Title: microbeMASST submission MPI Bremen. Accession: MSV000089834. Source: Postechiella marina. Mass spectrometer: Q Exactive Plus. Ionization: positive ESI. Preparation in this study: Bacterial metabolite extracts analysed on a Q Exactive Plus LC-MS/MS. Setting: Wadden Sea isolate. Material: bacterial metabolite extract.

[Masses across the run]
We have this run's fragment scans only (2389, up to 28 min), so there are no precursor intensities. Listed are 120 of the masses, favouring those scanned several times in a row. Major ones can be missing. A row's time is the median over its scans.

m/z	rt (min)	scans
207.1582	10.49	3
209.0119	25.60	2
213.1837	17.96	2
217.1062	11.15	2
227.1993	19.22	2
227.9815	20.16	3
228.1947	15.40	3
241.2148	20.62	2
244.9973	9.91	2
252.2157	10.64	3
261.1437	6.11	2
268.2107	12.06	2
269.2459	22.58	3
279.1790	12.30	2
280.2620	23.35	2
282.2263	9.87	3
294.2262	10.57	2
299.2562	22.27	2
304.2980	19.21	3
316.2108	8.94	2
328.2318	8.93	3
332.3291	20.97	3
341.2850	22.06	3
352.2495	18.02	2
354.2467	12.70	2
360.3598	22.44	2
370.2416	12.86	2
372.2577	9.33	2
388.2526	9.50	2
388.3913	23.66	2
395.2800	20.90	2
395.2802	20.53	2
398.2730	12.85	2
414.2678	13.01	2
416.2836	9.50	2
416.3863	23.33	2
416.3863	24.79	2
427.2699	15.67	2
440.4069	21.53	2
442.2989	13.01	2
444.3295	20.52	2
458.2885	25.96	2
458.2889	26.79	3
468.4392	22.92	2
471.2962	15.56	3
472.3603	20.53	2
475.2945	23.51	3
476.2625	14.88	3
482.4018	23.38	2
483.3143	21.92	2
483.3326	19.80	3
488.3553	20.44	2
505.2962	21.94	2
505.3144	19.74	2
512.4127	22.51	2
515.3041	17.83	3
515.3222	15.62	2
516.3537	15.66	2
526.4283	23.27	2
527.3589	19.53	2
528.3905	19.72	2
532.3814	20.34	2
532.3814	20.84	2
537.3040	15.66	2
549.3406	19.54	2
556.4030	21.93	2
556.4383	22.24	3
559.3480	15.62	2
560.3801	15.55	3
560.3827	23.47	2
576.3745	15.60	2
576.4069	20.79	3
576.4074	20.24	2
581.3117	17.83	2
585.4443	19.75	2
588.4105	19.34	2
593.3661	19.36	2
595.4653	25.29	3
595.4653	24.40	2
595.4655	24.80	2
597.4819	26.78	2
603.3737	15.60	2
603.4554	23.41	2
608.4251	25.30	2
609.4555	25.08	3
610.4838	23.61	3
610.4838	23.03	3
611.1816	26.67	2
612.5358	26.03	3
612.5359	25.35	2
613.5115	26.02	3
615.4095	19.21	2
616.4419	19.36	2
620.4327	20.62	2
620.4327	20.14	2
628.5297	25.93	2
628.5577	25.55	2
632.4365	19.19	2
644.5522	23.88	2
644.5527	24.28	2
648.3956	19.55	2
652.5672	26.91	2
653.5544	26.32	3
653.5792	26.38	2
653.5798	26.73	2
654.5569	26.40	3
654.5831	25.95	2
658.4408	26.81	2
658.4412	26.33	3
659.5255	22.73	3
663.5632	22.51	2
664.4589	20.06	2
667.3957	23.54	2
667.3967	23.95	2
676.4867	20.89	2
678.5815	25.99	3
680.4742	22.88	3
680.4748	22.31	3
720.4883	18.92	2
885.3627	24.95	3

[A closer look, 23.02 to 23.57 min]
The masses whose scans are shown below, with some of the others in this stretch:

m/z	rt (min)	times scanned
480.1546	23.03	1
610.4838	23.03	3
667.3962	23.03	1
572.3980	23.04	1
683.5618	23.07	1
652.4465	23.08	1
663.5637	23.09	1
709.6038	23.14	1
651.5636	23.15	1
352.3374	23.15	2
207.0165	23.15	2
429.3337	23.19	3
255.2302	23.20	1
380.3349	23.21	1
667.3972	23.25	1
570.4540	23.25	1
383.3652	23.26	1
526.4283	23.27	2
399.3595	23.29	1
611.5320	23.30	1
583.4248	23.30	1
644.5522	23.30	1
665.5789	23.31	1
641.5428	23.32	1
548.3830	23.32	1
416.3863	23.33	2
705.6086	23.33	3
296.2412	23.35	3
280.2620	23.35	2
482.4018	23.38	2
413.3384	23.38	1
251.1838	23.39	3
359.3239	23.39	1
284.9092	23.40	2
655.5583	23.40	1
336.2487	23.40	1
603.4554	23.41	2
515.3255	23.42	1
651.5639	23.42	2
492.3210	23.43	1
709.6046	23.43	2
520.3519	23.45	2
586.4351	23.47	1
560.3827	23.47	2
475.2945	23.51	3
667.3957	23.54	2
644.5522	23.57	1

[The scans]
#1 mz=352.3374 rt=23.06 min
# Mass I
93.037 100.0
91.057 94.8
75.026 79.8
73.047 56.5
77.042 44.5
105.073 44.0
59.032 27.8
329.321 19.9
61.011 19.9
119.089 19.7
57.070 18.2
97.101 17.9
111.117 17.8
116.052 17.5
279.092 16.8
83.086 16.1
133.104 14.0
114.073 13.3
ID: By mass alone: 111.117 C8H15+, 97.101 C7H13+, 83.086 C6H11+, 57.070 C4H9+.

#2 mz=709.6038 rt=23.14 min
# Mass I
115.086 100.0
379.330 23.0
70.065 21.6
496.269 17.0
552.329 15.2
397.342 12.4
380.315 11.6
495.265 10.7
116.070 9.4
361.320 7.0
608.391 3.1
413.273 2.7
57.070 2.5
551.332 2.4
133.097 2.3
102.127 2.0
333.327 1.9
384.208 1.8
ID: Peaks explained: 379.330 C23H43N2O2+, 115.086 C5H11N2O+, 70.065 C4H8N+. Ion C42H81N2O6+, likely [M+H]+ of C42H80N2O6; structure open.
Structure candidates for C42H80N2O6 [M+H]+, most likely first:
- CCCCCCCCCCCCCCCC(CC(=O)NC(CCCN)C(=O)O)OC(=O)CC(O)CCCCCCCC1CC1CCCCCC (49%)
- C=C(C(=O)OC(CCCCCCCCCCCCCCC)CC(=O)NC(CCCN)C(=O)O)C(O)CCCCCCCCCCCCCCC (6%)
- something else (45%)

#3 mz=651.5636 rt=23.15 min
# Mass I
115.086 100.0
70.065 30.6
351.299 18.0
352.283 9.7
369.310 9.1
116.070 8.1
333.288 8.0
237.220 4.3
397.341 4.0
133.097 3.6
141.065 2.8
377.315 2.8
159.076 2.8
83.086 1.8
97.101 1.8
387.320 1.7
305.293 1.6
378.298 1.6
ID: Peaks explained: 352.283 C21H38NO3+, 351.299 C21H39N2O2+, 115.086 C5H11N2O+, 70.065 C4H8N+. Ion C39H75N2O5+, likely [M+H]+ of C39H74N2O5; structure open. Class: Carboxylic acids and derivatives.
Structure candidates for C39H74N2O5 [M+H]+, most likely first:
- CCCCCCCCC=CCCCCCCCC(=O)OC(CCCCCCCCCCCCC)CC(=O)NC(CCCN)C(=O)O (in silico) (9%)
- CCCCCCCCC=CCCCCCCCC(=O)OC(CCCCCCCC)CCCCCCC(=O)NC(CCCN)C(=O)O (7%)
- something else (84%)

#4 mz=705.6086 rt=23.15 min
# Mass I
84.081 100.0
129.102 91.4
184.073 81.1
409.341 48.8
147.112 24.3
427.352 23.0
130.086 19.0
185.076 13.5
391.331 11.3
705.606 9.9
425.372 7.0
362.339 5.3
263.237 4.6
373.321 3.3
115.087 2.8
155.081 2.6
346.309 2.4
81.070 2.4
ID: By mass alone: 147.112 C6H15N2O2+, 84.081 C5H10N+. Commonly read as 84.081 (lysine or pipecolate immonium), though other structures fit.

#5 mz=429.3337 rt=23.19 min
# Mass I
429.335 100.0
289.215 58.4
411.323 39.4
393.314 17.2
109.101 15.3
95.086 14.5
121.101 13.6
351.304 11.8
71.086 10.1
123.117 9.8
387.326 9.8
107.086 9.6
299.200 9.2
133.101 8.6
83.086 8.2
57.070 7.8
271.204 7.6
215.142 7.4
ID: Assigned ions: 411.323 C28H43O2+, 393.314 C28H41O+, 289.215 C19H29O2+. The ion is C28H45O3+.

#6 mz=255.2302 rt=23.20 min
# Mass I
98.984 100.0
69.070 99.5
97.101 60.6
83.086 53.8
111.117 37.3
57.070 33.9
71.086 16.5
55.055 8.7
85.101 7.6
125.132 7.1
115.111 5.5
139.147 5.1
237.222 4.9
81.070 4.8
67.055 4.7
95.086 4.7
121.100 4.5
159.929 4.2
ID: Assigned product ions: 97.101 C7H13+, 83.086 C6H11+, 69.070 C5H9+. The ion is C16H31O2+. Class: Fatty Acyls.

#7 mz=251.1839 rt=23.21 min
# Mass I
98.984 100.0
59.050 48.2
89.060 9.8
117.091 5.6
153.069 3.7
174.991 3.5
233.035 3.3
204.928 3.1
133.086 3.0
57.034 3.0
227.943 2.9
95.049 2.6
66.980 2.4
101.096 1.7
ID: Fragment formulas: 117.091 C6H13O2+, 89.060 C4H9O2+, 59.050 C3H7O+. The ion is C12H27O5+.

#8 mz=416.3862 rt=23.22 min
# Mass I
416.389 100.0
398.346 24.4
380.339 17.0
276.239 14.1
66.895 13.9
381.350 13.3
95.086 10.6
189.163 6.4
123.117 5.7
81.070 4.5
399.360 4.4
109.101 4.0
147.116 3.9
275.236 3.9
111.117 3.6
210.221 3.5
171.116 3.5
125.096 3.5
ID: Mass differences fit NH3 to 399.360, H2O + NH3 to 381.350. Best ion formula, uncertain: C28H50NO+. Another ion of the same compound would help confirm this.

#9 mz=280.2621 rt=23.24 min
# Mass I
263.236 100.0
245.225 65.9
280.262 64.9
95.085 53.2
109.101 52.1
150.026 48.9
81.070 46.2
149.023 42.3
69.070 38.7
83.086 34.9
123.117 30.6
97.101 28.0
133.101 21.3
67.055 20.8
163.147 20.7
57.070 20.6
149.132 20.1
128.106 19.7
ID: Mass differences fit NH3 to 263.236, H2O + NH3 to 245.225. Peaks explained: 263.236 C18H31O+, 245.225 C18H29+. A weak lead: FA 18:2 amide, C18H33NO, [M+H]+.

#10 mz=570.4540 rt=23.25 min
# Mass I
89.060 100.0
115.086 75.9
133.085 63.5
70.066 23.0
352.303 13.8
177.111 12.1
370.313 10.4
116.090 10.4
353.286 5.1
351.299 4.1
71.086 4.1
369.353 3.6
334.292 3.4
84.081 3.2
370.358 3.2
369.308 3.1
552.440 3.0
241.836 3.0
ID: Assigned ions: 177.111 C8H17O4+, 133.085 C6H13O3+, 89.060 C4H9O2+. Best ion formula, uncertain: C29H64NO9+.

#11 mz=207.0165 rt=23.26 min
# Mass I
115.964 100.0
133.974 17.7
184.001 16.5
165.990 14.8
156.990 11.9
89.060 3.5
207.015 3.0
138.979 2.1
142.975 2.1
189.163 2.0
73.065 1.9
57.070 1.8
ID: Reads as inorganic or metal-containing ion.

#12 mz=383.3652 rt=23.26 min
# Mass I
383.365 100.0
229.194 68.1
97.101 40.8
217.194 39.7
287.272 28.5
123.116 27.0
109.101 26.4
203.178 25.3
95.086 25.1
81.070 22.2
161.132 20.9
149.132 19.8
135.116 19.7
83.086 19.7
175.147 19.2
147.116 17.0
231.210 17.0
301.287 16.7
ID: Assigned ions: 229.194 C17H25+, 97.101 C7H13+. The ion is C28H47+.

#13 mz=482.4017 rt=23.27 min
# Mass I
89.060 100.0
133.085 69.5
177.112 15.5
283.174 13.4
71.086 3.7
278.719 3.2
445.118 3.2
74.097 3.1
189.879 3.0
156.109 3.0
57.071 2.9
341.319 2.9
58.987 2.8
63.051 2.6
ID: Ion C25H56NO7+, likely [M+NH4]+ of C25H52O7; structure open. Class: Organooxygen compounds.
Structure candidates for C25H52O7 [M+NH4]+, most likely first:
- CCCCCCCCCCCCCOCCOCCOCCOCCOCCOCCO (28%)
- CCCCCCCCCCCC(C)OCCOCCOCCOCCOCCOCCO (in silico) (6%)
- something else (66%)

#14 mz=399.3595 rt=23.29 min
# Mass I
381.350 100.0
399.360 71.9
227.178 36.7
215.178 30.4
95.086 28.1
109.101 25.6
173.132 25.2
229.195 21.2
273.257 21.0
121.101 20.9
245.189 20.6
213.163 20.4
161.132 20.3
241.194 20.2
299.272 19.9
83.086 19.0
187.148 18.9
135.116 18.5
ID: Assigned product ions: 381.350 C28H45+, 227.178 C17H23+, 215.178 C16H23+, 173.132 C13H17+, 109.101 C8H13+, 95.086 C7H11+. The ion is C28H47O+. Class: Steroids and steroid derivatives.

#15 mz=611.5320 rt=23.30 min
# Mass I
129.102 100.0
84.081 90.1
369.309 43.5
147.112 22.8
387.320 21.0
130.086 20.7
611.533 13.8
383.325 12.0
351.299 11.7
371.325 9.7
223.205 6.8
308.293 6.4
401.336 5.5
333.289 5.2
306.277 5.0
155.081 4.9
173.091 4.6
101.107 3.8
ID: Assigned product ions: 369.309 C21H41N2O3+, 129.102 C6H13N2O+, 84.081 C5H10N+. [M+H]+ of C36H70N2O5; a weak lead is 5-amino-2-(9-undecanoyloxyicosanoylamino)pentanoic acid, CCCCCCCCCCCC(CCCCCCCC(=O)NC(CCCN)C(=O)O)OC(=O)CCCCCCCCCC or something close to it. Class: Carboxylic acids and derivatives.

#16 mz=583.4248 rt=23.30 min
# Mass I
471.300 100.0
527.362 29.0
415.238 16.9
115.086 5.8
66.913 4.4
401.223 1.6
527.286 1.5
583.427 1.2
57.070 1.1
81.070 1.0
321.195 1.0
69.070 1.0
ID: Mass differences fit C4H8 to 527.362. Peaks explained: 527.362 C33H52O3P+, 471.300 C29H44O3P+. Ion C37H60O3P+, likely [M+H]+ of C37H59O3P; structure open. Class: Benzene and substituted derivatives.
Structure candidates for C37H59O3P [M+H]+, most likely first:
- CCCCC(CC)COP1Oc2c(cc(C(C)(C)C)cc2C(C)(C)C)Cc2cc(C(C)(C)C)cc(C(C)(C)C)c2O1 (19%)
- CCCCCCCCOP1Oc2c(cc(C(C)(C)C)cc2C(C)(C)C)Cc2cc(C(C)(C)C)cc(C(C)(C)C)c2O1 (11%)
- CCCCCCCCOc1c(C(C)(C)C)cc(C(C)(C)C)c2c1Cc1cc(C(C)(C)C)cc(C(C)(C)C)c1OPO2 (3%)
- something else (67%)

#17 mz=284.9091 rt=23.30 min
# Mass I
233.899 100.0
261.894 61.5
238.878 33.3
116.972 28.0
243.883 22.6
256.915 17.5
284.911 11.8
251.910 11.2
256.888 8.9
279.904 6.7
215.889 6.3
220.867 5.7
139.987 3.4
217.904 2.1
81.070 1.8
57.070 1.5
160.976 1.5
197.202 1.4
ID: Reads as inorganic or metal-containing ion.

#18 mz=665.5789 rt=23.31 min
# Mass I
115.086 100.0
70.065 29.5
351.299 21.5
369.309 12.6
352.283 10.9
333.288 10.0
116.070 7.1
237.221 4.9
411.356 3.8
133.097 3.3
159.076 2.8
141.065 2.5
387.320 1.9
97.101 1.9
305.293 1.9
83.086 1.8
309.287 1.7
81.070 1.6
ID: Assigned ions: 351.299 C21H39N2O2+, 115.086 C5H11N2O+, 70.065 C4H8N+. Ion C40H77N2O5+, likely [M+H]+ of C40H76N2O5; structure open. Class: Carboxylic acids and derivatives.
Structure candidates for C40H76N2O5 [M+H]+, most likely first:
- CCCCCCCCCCCCCC(CC(=O)NC(CCCN)C(=O)O)OC(=O)CCCCCCCCCC1CC1CCCCCC (47%)
- CCCCCCCCCC=CCCCCCCCC(=O)OC(CCCCCCCC)CCCCCCC(=O)NC(CCCN)C(=O)O (12%)
- CCCCCCC=CCCCCCCCC(=O)OC(CCCCCCCCCC)CCCCCCCC(=O)NC(CCCN)C(=O)O (3%)
- something else (38%)

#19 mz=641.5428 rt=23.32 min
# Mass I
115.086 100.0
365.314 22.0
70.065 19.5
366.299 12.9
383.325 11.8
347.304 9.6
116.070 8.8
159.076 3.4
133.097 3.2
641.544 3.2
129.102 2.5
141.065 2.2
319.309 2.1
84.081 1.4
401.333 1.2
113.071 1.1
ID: Fragments: 365.314 C22H41N2O2+, 115.086 C5H11N2O+. Ion C37H73N2O6+, likely [M+H]+ of C37H72N2O6; structure open. Class: Carboxylic acids and derivatives.
Structure candidates for C37H72N2O6 [M+H]+, most likely first:
- CC(C)CCCCCCCCCCCC(CC(=O)NC(CCCN)C(=O)O)OC(=O)CC(O)CCCCCCCCCC(C)C (in silico) (12%)
- CC(C)CCCCCCCCCCCC(O)CC(=O)NC(CCCN)C(=O)OC(CCCCCCCCCC(C)C)CC(=O)O (in silico) (4%)
- something else (84%)

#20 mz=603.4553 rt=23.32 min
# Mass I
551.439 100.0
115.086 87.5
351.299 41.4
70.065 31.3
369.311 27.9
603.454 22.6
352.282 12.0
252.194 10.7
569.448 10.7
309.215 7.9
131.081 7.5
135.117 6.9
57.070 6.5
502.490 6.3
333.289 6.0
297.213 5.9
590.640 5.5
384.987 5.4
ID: By mass alone: 135.117 C10H15+, 131.081 C5H11N2O2+, 115.086 C5H11N2O+, 70.065 C4H8N+, 57.070 C4H9+. Commonly read as 70.065 (proline immonium), though other structures fit.

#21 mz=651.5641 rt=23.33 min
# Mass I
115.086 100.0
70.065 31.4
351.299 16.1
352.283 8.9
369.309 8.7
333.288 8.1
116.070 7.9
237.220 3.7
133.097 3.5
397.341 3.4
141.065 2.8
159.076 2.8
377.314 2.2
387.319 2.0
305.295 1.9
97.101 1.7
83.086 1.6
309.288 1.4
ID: Fragment formulas: 369.309 C21H41N2O3+, 352.283 C21H38NO3+, 351.299 C21H39N2O2+, 333.288 C21H37N2O+, 115.086 C5H11N2O+, 70.065 C4H8N+. Ion C39H75N2O5+, likely [M+H]+ of C39H74N2O5; structure open. Class: Carboxylic acids and derivatives.
Structure candidates for C39H74N2O5 [M+H]+, most likely first:
- CCCCCCCCC=CCCCCCCCC(=O)OC(CCCCCCCCCCCCC)CC(=O)NC(CCCN)C(=O)O (in silico) (9%)
- CCCCCCCCC=CCCCCCCCC(=O)OC(CCCCCCCC)CCCCCCC(=O)NC(CCCN)C(=O)O (7%)
- something else (84%)

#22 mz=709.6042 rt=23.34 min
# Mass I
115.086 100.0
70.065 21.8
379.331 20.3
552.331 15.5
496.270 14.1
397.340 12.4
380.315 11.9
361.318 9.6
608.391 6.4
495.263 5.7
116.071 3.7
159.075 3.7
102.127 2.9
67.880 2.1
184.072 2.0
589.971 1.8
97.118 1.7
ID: Fragment formulas: 115.086 C5H11N2O+, 70.065 C4H8N+. Ion C42H81N2O6+, likely [M+H]+ of C42H80N2O6; structure open.
Structure candidates for C42H80N2O6 [M+H]+, most likely first:
- CCCCCCCCCCCCCCCC(CC(=O)NC(CCCN)C(=O)O)OC(=O)CC(O)CCCCCCCC1CC1CCCCCC (49%)
- C=C(C(=O)OC(CCCCCCCCCCCCCCC)CC(=O)NC(CCCN)C(=O)O)C(O)CCCCCCCCCCCCCCC (6%)
- something else (45%)

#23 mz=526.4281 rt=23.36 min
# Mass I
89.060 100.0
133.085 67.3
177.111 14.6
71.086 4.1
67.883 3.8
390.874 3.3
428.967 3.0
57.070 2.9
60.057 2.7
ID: Ion C27H60NO8+, likely [M+NH4]+ of C27H56O8; structure open.
Structure candidates for C27H56O8 [M+NH4]+, most likely first:
- CCCCCCCCCCCCCOCCOCCOCCOCCOCCOCCOCCO (19%)
- CCCCCCCCCCCC(C)OCCOCCOCCOCCOCCOCCOCCO (in silico) (10%)
- something else (71%)

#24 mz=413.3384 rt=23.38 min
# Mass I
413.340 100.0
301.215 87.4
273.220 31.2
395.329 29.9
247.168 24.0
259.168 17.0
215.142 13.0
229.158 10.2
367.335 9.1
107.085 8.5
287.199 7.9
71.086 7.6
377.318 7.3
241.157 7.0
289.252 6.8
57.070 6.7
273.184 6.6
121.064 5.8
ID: Assigned ions: 301.215 C20H29O2+, 273.220 C19H29O+. The ion is C28H45O2+.

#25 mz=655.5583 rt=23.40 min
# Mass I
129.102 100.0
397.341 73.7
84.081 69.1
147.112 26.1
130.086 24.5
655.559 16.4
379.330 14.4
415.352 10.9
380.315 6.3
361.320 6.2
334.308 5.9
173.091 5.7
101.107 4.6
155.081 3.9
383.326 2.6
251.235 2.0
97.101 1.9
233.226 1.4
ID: Fragments: 397.341 C23H45N2O3+, 129.102 C6H13N2O+. Ion C38H75N2O6+, likely [M+H]+ of C38H74N2O6; structure open. Class: Carboxylic acids and derivatives.
Structure candidates for C38H74N2O6 [M+H]+, most likely first:
- CC(C)CCCCCCCCCCCC(CC(=O)NC(CCCCN)C(=O)O)OC(=O)CC(O)CCCCCCCCCC(C)C (in silico) (12%)
- CC(C)CCCCCCCCCCCC(O)CC(=O)NC(CCCCN)C(=O)OC(CCCCCCCCCC(C)C)CC(=O)O (in silico) (4%)
- something else (84%)

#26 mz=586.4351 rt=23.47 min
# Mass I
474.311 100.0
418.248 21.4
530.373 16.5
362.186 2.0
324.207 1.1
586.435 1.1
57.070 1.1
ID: Mass differences fit C4H8 to 530.373. Formula candidates: C36H61NO3P+, score 0.12.

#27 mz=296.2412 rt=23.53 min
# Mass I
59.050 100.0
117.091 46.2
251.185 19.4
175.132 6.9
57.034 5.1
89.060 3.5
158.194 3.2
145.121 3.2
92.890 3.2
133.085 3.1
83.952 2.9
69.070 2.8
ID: Mass differences fit C2H7N to 251.185. Peaks explained: 251.185 C12H27O5+, 117.091 C6H13O2+, 59.050 C3H7O+, 57.034 C3H5O+. Ion C14H34NO5+, likely [M+NH4]+ of C14H30O5; structure open.
Structure candidates for C14H30O5 [M+NH4]+, most likely first:
- CCOCC(C)OCC(C)OCC(C)OCC(C)O (27%)
- 2-[2-[2-(2-ethoxypropoxy)propoxy]propoxy]propan-1-ol, CCOC(C)COC(C)COC(C)COC(C)CO (8%)
- CCOCCCOCCCOCCCOCCCO (in silico) (3%)
- something else (62%)

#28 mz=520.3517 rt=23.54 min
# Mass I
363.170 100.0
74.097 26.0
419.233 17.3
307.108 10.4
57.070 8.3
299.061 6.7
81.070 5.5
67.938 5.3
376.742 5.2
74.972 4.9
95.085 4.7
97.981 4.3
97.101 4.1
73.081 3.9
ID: By mass alone: 81.070 C6H9+, 74.097 C4H12N+, 57.070 C4H9+.

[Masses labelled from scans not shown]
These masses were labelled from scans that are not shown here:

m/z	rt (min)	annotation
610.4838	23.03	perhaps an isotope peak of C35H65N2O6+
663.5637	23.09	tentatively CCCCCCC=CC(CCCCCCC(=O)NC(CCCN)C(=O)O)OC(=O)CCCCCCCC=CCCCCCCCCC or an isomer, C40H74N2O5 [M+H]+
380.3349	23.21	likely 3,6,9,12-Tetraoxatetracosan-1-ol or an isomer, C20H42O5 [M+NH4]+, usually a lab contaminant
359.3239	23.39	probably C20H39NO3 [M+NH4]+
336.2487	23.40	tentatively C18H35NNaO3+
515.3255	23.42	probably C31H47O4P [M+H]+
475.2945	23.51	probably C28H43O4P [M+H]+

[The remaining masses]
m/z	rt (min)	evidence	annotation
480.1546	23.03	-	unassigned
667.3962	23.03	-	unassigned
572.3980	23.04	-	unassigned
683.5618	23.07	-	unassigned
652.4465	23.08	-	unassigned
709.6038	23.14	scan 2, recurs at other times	probably C42H80N2O6 [M+H]+ (perhaps background, or a peak's tail)
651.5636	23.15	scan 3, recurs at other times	probably C39H74N2O5 [M+H]+ (perhaps background, or a peak's tail)
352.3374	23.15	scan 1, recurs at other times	unassigned (perhaps background, or a peak's tail)
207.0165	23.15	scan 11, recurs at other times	probably an inorganic or metal-containing ion (perhaps background, or a peak's tail)
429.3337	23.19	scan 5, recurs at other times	C28H45O3+ (perhaps background, or a peak's tail)
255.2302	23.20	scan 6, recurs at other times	C16H31O2+ (perhaps background, or a peak's tail)
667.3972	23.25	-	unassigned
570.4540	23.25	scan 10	tentatively C29H64NO9+, in a PEG-type series, so probably a contaminant
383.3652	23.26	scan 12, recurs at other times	C28H47+ (perhaps background, or a peak's tail)
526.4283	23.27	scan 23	probably C27H56O8 [M+NH4]+, in a PEG-type series, so probably a contaminant
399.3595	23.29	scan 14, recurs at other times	C28H47O+ (perhaps background, or a peak's tail)
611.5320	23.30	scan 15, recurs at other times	tentatively 5-amino-2-(9-undecanoyloxyicosanoylamino)pentanoic acid or an isomer, C36H70N2O5 [M+H]+ (perhaps background, or a peak's tail)
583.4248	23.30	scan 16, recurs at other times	probably C37H59O3P [M+H]+ (perhaps background, or a peak's tail)
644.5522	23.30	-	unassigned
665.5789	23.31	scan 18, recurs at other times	probably C40H76N2O5 [M+H]+ (perhaps background, or a peak's tail)
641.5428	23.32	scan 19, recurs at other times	probably C37H72N2O6 [M+H]+ (perhaps background, or a peak's tail)
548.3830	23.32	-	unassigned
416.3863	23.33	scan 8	tentatively C28H50NO+
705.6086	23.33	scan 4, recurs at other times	unassigned (perhaps background, or a peak's tail)
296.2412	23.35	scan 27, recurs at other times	probably C14H30O5 [M+NH4]+ (perhaps background, or a peak's tail)
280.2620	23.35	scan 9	tentatively FA 18:2 amide, C18H33NO [M+H]+
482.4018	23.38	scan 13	probably C25H52O7 [M+NH4]+, in a PEG-type series, so probably a contaminant
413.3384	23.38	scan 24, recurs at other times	C28H45O2+ (perhaps background, or a peak's tail)
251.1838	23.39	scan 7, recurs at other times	probably C12H27O5+ (perhaps background, or a peak's tail)
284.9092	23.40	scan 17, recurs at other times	probably an inorganic or metal-containing ion (perhaps background, or a peak's tail)
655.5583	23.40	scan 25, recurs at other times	probably C38H74N2O6 [M+H]+ (perhaps background, or a peak's tail)
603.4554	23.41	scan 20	unassigned
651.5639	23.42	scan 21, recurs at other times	probably C39H74N2O5 [M+H]+ (perhaps background, or a peak's tail)
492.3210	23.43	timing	probably [M+NH4]+ of the molecule that gives 475.2945 (C28H43O4P)
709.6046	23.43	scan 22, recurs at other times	probably C42H80N2O6 [M+H]+ (perhaps background, or a peak's tail)
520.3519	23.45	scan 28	unassigned
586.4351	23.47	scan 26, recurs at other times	unassigned (perhaps background, or a peak's tail)
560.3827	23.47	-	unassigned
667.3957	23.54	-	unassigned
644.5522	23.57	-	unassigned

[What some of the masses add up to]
- At 23.51 min, 2 masses probably come from one molecule, C28H43O4P: 475.2945 [M+H]+ and 492.3210 [M+NH4]+.